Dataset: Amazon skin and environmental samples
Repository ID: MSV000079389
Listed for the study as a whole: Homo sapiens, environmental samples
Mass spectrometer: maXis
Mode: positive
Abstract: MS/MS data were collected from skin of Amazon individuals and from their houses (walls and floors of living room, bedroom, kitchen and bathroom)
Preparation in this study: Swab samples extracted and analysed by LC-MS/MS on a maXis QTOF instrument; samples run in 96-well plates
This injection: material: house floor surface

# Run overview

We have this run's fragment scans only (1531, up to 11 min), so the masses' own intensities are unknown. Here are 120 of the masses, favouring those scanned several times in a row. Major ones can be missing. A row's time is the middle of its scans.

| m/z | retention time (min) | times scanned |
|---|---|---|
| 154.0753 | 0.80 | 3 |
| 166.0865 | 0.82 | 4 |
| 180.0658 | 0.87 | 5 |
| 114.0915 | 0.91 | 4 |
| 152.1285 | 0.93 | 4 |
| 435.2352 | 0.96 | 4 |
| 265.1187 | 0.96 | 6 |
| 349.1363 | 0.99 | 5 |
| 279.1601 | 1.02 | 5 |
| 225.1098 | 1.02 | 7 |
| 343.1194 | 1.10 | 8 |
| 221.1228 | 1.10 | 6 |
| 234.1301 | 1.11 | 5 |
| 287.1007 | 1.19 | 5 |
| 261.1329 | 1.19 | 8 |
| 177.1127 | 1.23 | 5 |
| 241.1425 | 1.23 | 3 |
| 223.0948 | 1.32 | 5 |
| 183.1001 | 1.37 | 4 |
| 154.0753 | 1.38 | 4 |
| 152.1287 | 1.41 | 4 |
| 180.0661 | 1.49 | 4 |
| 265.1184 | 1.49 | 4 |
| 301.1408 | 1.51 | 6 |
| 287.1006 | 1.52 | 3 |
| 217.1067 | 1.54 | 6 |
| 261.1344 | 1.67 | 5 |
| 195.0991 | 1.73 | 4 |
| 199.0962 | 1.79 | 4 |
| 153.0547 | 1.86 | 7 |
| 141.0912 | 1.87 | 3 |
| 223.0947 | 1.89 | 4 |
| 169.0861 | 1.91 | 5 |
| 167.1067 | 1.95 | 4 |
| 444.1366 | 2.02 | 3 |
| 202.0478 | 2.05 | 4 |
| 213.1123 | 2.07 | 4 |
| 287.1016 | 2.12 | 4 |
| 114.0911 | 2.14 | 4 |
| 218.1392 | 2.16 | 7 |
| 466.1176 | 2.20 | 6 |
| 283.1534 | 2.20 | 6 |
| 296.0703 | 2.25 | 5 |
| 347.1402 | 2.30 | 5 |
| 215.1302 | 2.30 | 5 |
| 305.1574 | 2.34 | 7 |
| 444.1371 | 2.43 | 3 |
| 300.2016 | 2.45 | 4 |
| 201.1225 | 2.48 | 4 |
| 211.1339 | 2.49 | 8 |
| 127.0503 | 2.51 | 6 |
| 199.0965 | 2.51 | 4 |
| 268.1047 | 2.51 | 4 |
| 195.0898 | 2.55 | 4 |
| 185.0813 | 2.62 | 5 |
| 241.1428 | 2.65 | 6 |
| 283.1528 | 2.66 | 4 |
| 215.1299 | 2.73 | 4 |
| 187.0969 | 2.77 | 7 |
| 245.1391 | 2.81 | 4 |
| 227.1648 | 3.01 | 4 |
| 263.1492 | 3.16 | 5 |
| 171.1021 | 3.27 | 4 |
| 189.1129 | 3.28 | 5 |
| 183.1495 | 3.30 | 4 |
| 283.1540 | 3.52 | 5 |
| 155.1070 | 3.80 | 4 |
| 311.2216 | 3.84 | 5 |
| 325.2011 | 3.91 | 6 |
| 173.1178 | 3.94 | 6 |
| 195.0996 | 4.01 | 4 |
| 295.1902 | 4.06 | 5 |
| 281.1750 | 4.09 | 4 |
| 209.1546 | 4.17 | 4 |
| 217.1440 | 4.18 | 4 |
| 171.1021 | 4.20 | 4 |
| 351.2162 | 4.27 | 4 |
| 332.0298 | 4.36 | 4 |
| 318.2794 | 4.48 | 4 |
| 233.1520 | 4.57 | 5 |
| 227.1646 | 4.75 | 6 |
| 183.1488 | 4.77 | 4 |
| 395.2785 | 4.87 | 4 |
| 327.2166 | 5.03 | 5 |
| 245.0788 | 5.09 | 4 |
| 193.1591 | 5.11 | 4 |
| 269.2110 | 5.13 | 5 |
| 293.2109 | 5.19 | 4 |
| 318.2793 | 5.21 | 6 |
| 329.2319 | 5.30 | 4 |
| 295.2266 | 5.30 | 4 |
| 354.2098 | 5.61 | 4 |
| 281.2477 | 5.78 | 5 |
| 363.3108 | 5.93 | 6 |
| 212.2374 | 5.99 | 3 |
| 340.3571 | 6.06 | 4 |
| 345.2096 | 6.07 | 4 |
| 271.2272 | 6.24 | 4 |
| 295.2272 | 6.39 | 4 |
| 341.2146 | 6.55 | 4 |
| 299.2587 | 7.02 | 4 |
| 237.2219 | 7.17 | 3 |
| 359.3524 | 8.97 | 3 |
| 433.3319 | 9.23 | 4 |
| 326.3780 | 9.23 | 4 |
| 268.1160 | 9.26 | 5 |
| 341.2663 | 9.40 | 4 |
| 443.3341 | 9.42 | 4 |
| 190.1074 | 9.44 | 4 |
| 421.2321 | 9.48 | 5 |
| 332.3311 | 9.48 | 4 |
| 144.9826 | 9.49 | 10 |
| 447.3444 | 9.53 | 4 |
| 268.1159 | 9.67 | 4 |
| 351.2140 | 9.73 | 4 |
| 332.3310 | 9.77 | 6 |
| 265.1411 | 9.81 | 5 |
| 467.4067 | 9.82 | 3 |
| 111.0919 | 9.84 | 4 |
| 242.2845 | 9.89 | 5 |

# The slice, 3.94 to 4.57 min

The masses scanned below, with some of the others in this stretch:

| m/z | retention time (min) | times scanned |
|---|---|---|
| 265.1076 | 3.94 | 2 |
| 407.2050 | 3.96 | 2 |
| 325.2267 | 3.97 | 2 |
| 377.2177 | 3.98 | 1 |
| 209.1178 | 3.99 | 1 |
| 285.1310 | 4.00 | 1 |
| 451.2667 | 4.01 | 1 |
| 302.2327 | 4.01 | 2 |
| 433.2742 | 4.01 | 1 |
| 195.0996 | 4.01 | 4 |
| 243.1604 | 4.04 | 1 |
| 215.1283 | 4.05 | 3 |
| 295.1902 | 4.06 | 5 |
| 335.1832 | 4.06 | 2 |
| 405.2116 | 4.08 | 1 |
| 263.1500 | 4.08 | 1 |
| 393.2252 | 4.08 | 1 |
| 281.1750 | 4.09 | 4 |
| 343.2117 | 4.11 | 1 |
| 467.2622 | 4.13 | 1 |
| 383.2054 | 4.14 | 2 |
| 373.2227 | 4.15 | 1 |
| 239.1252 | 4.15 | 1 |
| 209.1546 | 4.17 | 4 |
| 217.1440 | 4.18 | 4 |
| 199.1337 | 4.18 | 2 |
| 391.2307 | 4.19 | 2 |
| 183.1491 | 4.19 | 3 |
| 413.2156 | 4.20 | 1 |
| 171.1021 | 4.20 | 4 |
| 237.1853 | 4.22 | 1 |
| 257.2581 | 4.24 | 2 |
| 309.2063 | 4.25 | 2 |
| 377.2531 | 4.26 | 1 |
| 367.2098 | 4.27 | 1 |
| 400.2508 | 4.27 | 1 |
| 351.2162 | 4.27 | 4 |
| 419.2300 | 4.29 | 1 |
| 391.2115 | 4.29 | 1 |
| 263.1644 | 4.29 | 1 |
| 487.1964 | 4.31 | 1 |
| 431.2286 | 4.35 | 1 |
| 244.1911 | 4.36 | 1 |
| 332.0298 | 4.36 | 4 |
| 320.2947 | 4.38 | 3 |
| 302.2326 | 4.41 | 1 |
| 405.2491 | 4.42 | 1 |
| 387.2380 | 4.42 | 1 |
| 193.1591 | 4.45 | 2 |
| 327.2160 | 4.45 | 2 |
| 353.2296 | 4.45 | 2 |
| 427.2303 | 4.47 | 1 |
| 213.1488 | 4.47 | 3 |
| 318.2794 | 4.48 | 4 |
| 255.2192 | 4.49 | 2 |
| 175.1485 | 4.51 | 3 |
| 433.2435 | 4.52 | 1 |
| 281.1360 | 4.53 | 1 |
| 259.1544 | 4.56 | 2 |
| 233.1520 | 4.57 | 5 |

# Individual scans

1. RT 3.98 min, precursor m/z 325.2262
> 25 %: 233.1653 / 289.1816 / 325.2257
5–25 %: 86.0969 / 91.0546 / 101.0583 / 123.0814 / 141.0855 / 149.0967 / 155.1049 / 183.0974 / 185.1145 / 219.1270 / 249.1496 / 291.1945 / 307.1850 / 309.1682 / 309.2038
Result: [M]+ of C21H29N2O; best candidate, uncertain: Denatonium, CC[N+](CC)(CC(=O)Nc1c(C)cccc1C)Cc1ccccc1.

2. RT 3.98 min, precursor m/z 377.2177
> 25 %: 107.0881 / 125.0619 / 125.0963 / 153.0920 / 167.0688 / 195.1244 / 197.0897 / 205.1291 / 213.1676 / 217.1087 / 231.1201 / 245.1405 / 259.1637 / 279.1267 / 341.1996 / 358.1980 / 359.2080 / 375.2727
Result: Precursor loses H2O to 359.2080. Low-mass fragments fit 153.0920 C9H13O2+.

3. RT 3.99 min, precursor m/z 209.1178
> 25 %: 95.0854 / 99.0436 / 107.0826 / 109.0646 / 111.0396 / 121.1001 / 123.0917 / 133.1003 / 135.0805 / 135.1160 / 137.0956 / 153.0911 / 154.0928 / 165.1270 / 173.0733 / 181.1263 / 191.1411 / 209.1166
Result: Ion formula C12H17O3+; adduct and structure open.

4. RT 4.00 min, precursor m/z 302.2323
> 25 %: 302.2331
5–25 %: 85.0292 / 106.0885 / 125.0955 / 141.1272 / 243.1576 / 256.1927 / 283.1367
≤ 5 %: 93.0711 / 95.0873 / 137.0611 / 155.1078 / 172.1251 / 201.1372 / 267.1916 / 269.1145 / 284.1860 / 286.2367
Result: Ion formula probably C16H32NO4+.

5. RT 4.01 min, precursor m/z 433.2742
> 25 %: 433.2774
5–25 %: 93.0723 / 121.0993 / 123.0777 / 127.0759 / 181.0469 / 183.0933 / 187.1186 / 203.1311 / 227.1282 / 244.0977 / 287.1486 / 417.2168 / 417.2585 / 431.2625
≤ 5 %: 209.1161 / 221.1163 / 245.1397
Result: Low-mass fragments fit 127.0759 C7H11O2+.

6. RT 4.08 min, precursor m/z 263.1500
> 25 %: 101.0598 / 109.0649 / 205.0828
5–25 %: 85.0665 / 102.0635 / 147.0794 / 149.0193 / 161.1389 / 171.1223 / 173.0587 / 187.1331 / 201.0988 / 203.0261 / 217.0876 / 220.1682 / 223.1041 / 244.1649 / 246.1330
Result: Unknown.

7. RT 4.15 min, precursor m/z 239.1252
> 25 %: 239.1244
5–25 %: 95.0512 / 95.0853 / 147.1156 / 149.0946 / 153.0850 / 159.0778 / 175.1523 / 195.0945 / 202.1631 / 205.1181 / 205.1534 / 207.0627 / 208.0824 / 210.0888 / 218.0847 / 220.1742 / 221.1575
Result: Ion formula C11H20NaO4+; adduct and structure open. Another ion of the same compound would help confirm this. Some main peaks are unassigned, so the spectrum may be mixed.

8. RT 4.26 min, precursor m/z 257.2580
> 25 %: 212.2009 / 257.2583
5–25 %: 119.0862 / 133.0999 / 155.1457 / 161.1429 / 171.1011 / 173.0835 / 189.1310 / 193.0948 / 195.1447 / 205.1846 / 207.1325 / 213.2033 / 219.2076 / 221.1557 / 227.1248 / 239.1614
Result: Precursor loses C2H7N to 212.2009.

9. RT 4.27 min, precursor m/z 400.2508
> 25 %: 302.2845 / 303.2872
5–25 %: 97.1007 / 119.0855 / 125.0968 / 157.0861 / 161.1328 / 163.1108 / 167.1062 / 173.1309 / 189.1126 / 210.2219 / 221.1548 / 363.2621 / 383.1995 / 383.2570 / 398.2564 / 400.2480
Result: Low-mass fragments fit 161.1328 C12H17+, 125.0968 C8H13O+, 119.0855 C9H11+, 97.1007 C7H13+. Formula candidates: C21H38NO4S+ 0.15.

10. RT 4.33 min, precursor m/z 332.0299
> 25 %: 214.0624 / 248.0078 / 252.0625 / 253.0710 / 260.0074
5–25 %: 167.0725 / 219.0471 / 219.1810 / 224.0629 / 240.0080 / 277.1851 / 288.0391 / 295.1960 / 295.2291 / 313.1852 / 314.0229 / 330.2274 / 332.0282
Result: C14H10ClF3NO3+; most likely C14H9ClF3NO3 as [M+H]+. No structure assigned.
Chance of each structure for C14H9ClF3NO3 [M+H]+:
  8-hydroxyefavirenz, O=C1Nc2c(O)cc(Cl)cc2C(C#CC2CC2)(C(F)(F)F)O1 (0.20)
  O=C1Nc2cc(O)c(Cl)cc2C(C#CC2CC2)(C(F)(F)F)O1 (0.14)
  O=C1Nc2ccc(Cl)cc2C(C#CC2(O)CC2)(C(F)(F)F)O1 (0.03)
  not listed (0.63)
Annotated peaks:
  332.0282 = C14H10ClF3NO3+ precursor
  288.0391 = C13H10ClF3NO+ loss of CO2
  253.0710 = C13H10F3NO+•
  252.0625 = C13H9F3NO+ loss of CHClO2
  224.0629 = C12H10F2O2+•
  214.0624 = C13H10O3+•
  167.0725 = C12H9N+•

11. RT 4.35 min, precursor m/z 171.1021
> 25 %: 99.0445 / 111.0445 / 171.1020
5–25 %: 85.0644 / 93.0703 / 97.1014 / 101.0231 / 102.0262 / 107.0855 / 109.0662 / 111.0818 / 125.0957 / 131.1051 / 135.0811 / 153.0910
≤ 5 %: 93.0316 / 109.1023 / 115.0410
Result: Ion formula C9H15O3+; adduct and structure open.
Annotated peaks:
  171.1020 = C9H15O3+ precursor
  153.0910 = C9H13O2+ loss of H2O
  135.0811 = C9H11O+ loss of 2 H2O
  125.0957 = C8H13O+ loss of CH2O2
  111.0445 = C6H7O2+ loss of C3H8O
  109.1023 = C8H13+ loss of CH2O3
  107.0855 = C8H11+ loss of CH2O2 + H2O
  101.0231 = C4H5O3+ loss of C5H10
  99.0445 = C5H7O2+ loss of C4H8O
  97.1014 = C7H13+ loss of C2H2O3
  93.0703 = C7H9+ loss of C2H6O3
  85.0644 = C5H9O+ loss of C4H6O2

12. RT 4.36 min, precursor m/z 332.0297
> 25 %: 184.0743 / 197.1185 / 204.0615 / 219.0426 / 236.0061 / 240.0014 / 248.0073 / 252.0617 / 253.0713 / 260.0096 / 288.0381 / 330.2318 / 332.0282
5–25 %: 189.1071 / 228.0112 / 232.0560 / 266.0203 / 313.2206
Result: Precursor loses CO2 to 288.0381.

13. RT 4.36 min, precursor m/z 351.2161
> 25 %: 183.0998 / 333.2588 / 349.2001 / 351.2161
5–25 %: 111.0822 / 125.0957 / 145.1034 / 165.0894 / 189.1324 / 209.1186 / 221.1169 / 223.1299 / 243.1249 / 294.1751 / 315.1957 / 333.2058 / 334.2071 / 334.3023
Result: Ion formula probably C20H31O5+.

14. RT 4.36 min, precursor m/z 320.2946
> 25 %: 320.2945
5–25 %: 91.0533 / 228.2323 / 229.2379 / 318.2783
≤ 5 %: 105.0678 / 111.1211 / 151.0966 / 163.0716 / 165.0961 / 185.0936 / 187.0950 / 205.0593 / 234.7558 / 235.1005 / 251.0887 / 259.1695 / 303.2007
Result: Ion formula probably C21H38NO+.

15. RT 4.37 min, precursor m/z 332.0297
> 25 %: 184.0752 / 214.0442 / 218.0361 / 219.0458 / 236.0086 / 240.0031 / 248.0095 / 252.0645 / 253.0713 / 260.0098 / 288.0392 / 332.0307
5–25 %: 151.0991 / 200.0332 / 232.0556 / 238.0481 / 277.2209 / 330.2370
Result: Precursor loses CO2 to 288.0392. Formula candidates: C12H15ClN3O2S2+ 0.16.

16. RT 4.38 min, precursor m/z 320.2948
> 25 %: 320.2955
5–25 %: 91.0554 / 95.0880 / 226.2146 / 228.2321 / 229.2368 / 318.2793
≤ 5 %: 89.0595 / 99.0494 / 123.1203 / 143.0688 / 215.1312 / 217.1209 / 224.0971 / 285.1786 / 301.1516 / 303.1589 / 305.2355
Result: Ion formula probably C21H38NO+.

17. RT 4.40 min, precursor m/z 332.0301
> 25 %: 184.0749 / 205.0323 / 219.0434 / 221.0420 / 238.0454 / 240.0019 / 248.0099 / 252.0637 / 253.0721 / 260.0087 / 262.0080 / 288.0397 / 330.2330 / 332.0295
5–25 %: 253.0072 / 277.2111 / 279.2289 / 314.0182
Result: Precursor loses H2O to 314.0182, CO2 to 288.0397.

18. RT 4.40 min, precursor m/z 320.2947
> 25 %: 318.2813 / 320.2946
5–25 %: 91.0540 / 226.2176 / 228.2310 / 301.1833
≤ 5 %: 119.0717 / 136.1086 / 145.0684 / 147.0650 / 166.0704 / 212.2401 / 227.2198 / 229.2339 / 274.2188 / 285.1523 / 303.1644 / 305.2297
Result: Ion formula probably C21H38NO+.

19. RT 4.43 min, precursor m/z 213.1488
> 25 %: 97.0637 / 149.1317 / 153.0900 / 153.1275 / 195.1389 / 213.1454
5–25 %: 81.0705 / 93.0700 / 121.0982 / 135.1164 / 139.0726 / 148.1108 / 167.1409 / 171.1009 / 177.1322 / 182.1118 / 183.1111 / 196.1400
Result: Ion formula C12H21O3+; adduct and structure open.
Chance of each structure for C12H20O3 [M+H]+:
  Dihydrojasmonic Acid, CCCCCC1C(=O)CCC1CC(=O)O (0.14)
  not listed (0.86)
Annotated peaks:
  195.1389 = C12H19O2+ loss of H2O
  171.1009 = C9H15O3+ loss of C3H6
  153.1275 = C10H17O+ loss of C2H4O2
  153.0900 = C9H13O2+ loss of C3H8O
  149.1317 = C11H17+ loss of CH2O2 + H2O
  135.1164 = C10H15+ loss of C2H6O3
  93.0700 = C7H9+
  81.0705 = C6H9+

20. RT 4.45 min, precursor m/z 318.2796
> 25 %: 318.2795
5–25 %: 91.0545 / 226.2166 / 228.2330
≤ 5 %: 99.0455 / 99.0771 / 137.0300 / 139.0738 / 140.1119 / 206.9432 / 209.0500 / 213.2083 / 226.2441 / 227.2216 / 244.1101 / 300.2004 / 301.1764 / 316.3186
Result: Ion formula C21H36NO+; adduct and structure open.
Annotated peaks:
  318.2795 = C21H36NO+ precursor
  228.2330 = C14H30NO+ loss of C7H6
  226.2166 = C14H28NO+ loss of C7H8
  91.0545 = C7H7+

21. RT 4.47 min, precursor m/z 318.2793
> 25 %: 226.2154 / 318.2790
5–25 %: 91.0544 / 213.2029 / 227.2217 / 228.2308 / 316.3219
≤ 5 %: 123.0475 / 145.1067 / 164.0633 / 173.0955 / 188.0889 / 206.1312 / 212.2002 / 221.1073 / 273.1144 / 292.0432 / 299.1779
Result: Ion formula C21H36NO+; adduct and structure open.
Annotated peaks:
  318.2790 = C21H36NO+ precursor
  228.2308 = C14H30NO+ loss of C7H6
  226.2154 = C14H28NO+ loss of C7H8
  212.2002 = C13H26NO+
  173.0955 = C12H13O+
  91.0544 = C7H7+

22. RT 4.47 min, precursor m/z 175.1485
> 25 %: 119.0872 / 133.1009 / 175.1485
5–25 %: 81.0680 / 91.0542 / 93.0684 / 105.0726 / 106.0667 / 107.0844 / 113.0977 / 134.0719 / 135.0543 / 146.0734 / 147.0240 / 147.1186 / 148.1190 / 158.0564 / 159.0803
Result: Ion formula C13H19+; adduct and structure open. Some main peaks are unassigned, so the spectrum may be mixed.

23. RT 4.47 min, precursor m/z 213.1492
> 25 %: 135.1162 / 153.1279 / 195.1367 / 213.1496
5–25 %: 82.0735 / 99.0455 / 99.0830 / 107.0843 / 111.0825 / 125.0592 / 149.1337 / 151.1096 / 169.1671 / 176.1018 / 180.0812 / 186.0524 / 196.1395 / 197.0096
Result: [M+H]+ of C12H20O3; best candidate, uncertain: Dihydrojasmonic Acid, CCCCCC1C(=O)CCC1CC(=O)O.
Chance of each structure for C12H20O3 [M+H]+:
  Dihydrojasmonic Acid, CCCCCC1C(=O)CCC1CC(=O)O (0.56)
  not listed (0.44)
Annotated peaks:
  213.1496 = C12H21O3+ precursor
  195.1367 = C12H19O2+ loss of H2O
  153.1279 = C10H17O+ loss of C2H4O2
  135.1162 = C10H15+ loss of C2H6O3
  125.0592 = C7H9O2+ loss of C5H12O

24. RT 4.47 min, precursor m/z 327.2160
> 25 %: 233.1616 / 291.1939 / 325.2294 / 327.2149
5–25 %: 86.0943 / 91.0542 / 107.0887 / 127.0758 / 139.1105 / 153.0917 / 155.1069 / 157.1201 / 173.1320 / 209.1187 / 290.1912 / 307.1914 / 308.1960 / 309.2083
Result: Ion formula probably C18H31O5+. This scan alone may not settle the call.

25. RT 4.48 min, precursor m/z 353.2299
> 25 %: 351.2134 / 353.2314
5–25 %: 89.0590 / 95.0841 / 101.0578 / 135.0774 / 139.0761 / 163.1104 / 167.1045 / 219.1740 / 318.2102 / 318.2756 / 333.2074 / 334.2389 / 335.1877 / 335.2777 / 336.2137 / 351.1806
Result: Ion formula probably C18H34NaO5+. Another ion of the same compound would help confirm this.

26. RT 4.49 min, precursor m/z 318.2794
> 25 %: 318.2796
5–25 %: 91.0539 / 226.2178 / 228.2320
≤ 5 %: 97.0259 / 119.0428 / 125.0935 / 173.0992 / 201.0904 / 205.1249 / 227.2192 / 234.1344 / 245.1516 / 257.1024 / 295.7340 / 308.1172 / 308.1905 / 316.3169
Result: Ion formula C21H36NO+; adduct and structure open.
Annotated peaks:
  318.2796 = C21H36NO+ precursor
  228.2320 = C14H30NO+ loss of C7H6
  226.2178 = C14H28NO+ loss of C7H8
  91.0539 = C7H7+

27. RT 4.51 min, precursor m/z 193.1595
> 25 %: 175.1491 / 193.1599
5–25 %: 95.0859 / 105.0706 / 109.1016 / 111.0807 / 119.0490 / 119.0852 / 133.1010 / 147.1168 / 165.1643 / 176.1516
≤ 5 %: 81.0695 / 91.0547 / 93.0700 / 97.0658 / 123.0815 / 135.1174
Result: Ion formula C13H21O+; adduct and structure open.
Annotated peaks:
  193.1599 = C13H21O+ precursor
  175.1491 = C13H19+ loss of H2O
  165.1643 = C12H21+ loss of CO
  147.1168 = C11H15+ loss of C2H6O
  135.1174 = C10H15+ loss of C3H6O
  133.1010 = C10H13+ loss of C3H8O
  123.0815 = C8H11O+ loss of C5H10
  119.0852 = C9H11+ loss of C4H10O
  111.0807 = C7H11O+ loss of C6H10
  109.1016 = C8H13+ loss of C5H8O
  105.0706 = C8H9+ loss of C5H12O
  95.0859 = C7H11+ loss of C6H10O
  93.0700 = C7H9+
  91.0547 = C7H7+

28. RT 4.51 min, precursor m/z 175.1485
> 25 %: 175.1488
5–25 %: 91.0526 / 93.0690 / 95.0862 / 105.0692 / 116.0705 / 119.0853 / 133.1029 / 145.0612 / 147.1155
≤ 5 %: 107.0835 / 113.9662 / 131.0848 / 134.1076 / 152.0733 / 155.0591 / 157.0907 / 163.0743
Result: Ion formula C13H19+; adduct and structure open. This scan alone may not settle the call.

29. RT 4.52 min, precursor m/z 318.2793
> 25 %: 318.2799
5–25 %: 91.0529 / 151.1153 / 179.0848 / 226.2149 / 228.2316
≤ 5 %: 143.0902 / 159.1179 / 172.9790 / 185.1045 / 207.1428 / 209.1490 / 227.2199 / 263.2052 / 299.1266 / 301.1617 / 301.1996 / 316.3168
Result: Ion formula C21H36NO+; adduct and structure open.

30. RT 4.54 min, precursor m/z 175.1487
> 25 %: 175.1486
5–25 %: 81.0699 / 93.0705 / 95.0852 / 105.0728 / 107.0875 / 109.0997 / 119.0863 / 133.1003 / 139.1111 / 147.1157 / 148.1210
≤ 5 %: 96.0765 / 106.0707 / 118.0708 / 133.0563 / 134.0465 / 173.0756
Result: Ion formula C13H19+; adduct and structure open.

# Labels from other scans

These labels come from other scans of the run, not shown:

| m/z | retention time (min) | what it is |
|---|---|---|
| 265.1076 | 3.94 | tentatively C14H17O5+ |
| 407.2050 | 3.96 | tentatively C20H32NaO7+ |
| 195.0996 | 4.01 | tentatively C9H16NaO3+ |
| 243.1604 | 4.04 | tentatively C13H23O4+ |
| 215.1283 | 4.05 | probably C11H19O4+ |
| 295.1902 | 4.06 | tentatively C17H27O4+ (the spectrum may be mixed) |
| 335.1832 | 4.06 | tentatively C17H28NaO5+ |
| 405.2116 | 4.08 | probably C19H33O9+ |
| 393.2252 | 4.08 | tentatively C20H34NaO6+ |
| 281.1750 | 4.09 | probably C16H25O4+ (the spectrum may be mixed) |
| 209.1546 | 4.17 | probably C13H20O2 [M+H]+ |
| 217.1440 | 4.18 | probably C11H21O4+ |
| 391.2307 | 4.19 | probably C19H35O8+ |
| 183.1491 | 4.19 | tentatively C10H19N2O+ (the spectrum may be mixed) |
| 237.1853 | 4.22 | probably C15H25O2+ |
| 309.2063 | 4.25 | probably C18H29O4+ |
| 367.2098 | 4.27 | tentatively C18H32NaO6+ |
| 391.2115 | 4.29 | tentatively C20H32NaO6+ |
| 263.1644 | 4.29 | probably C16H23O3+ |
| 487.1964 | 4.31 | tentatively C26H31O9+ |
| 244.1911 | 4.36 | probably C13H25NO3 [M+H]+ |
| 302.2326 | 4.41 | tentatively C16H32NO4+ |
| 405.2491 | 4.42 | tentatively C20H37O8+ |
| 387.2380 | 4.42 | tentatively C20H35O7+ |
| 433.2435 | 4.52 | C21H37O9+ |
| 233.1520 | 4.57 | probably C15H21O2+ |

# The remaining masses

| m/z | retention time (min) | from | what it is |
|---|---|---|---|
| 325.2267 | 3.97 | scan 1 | tentatively Denatonium, C21H29N2O [M]+, usually a lab contaminant |
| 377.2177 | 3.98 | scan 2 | unassigned |
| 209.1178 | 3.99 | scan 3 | probably C12H17O3+ |
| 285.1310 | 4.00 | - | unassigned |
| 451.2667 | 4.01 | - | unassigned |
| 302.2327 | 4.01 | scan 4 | tentatively C16H32NO4+ |
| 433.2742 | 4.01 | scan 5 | unassigned |
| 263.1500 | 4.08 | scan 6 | unassigned |
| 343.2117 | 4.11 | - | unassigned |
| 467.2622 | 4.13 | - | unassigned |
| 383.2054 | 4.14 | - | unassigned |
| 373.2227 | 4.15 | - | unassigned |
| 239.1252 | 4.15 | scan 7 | probably C11H20NaO4+ (the spectrum may be mixed) |
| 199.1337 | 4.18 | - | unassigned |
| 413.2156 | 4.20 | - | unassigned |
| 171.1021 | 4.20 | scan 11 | C9H15O3+ |
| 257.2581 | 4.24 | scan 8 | unassigned |
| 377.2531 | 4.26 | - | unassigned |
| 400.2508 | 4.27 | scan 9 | unassigned |
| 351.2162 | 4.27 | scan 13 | tentatively C20H31O5+ |
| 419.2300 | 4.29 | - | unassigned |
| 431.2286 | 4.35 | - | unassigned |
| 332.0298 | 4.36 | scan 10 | probably C14H9ClF3NO3 [M+H]+ |
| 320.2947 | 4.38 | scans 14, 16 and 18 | tentatively C21H38NO+ |
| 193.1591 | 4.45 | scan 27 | C13H21O+ |
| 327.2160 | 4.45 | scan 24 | tentatively C18H31O5+ |
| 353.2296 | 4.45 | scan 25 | tentatively C18H34NaO5+ |
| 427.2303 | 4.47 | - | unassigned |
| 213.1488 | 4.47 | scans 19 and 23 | tentatively Dihydrojasmonic Acid, C12H20O3 [M+H]+ |
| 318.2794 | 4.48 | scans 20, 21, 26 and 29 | C21H36NO+ |
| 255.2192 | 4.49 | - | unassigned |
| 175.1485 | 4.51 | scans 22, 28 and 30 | probably C13H19+ (the spectrum may be mixed) |
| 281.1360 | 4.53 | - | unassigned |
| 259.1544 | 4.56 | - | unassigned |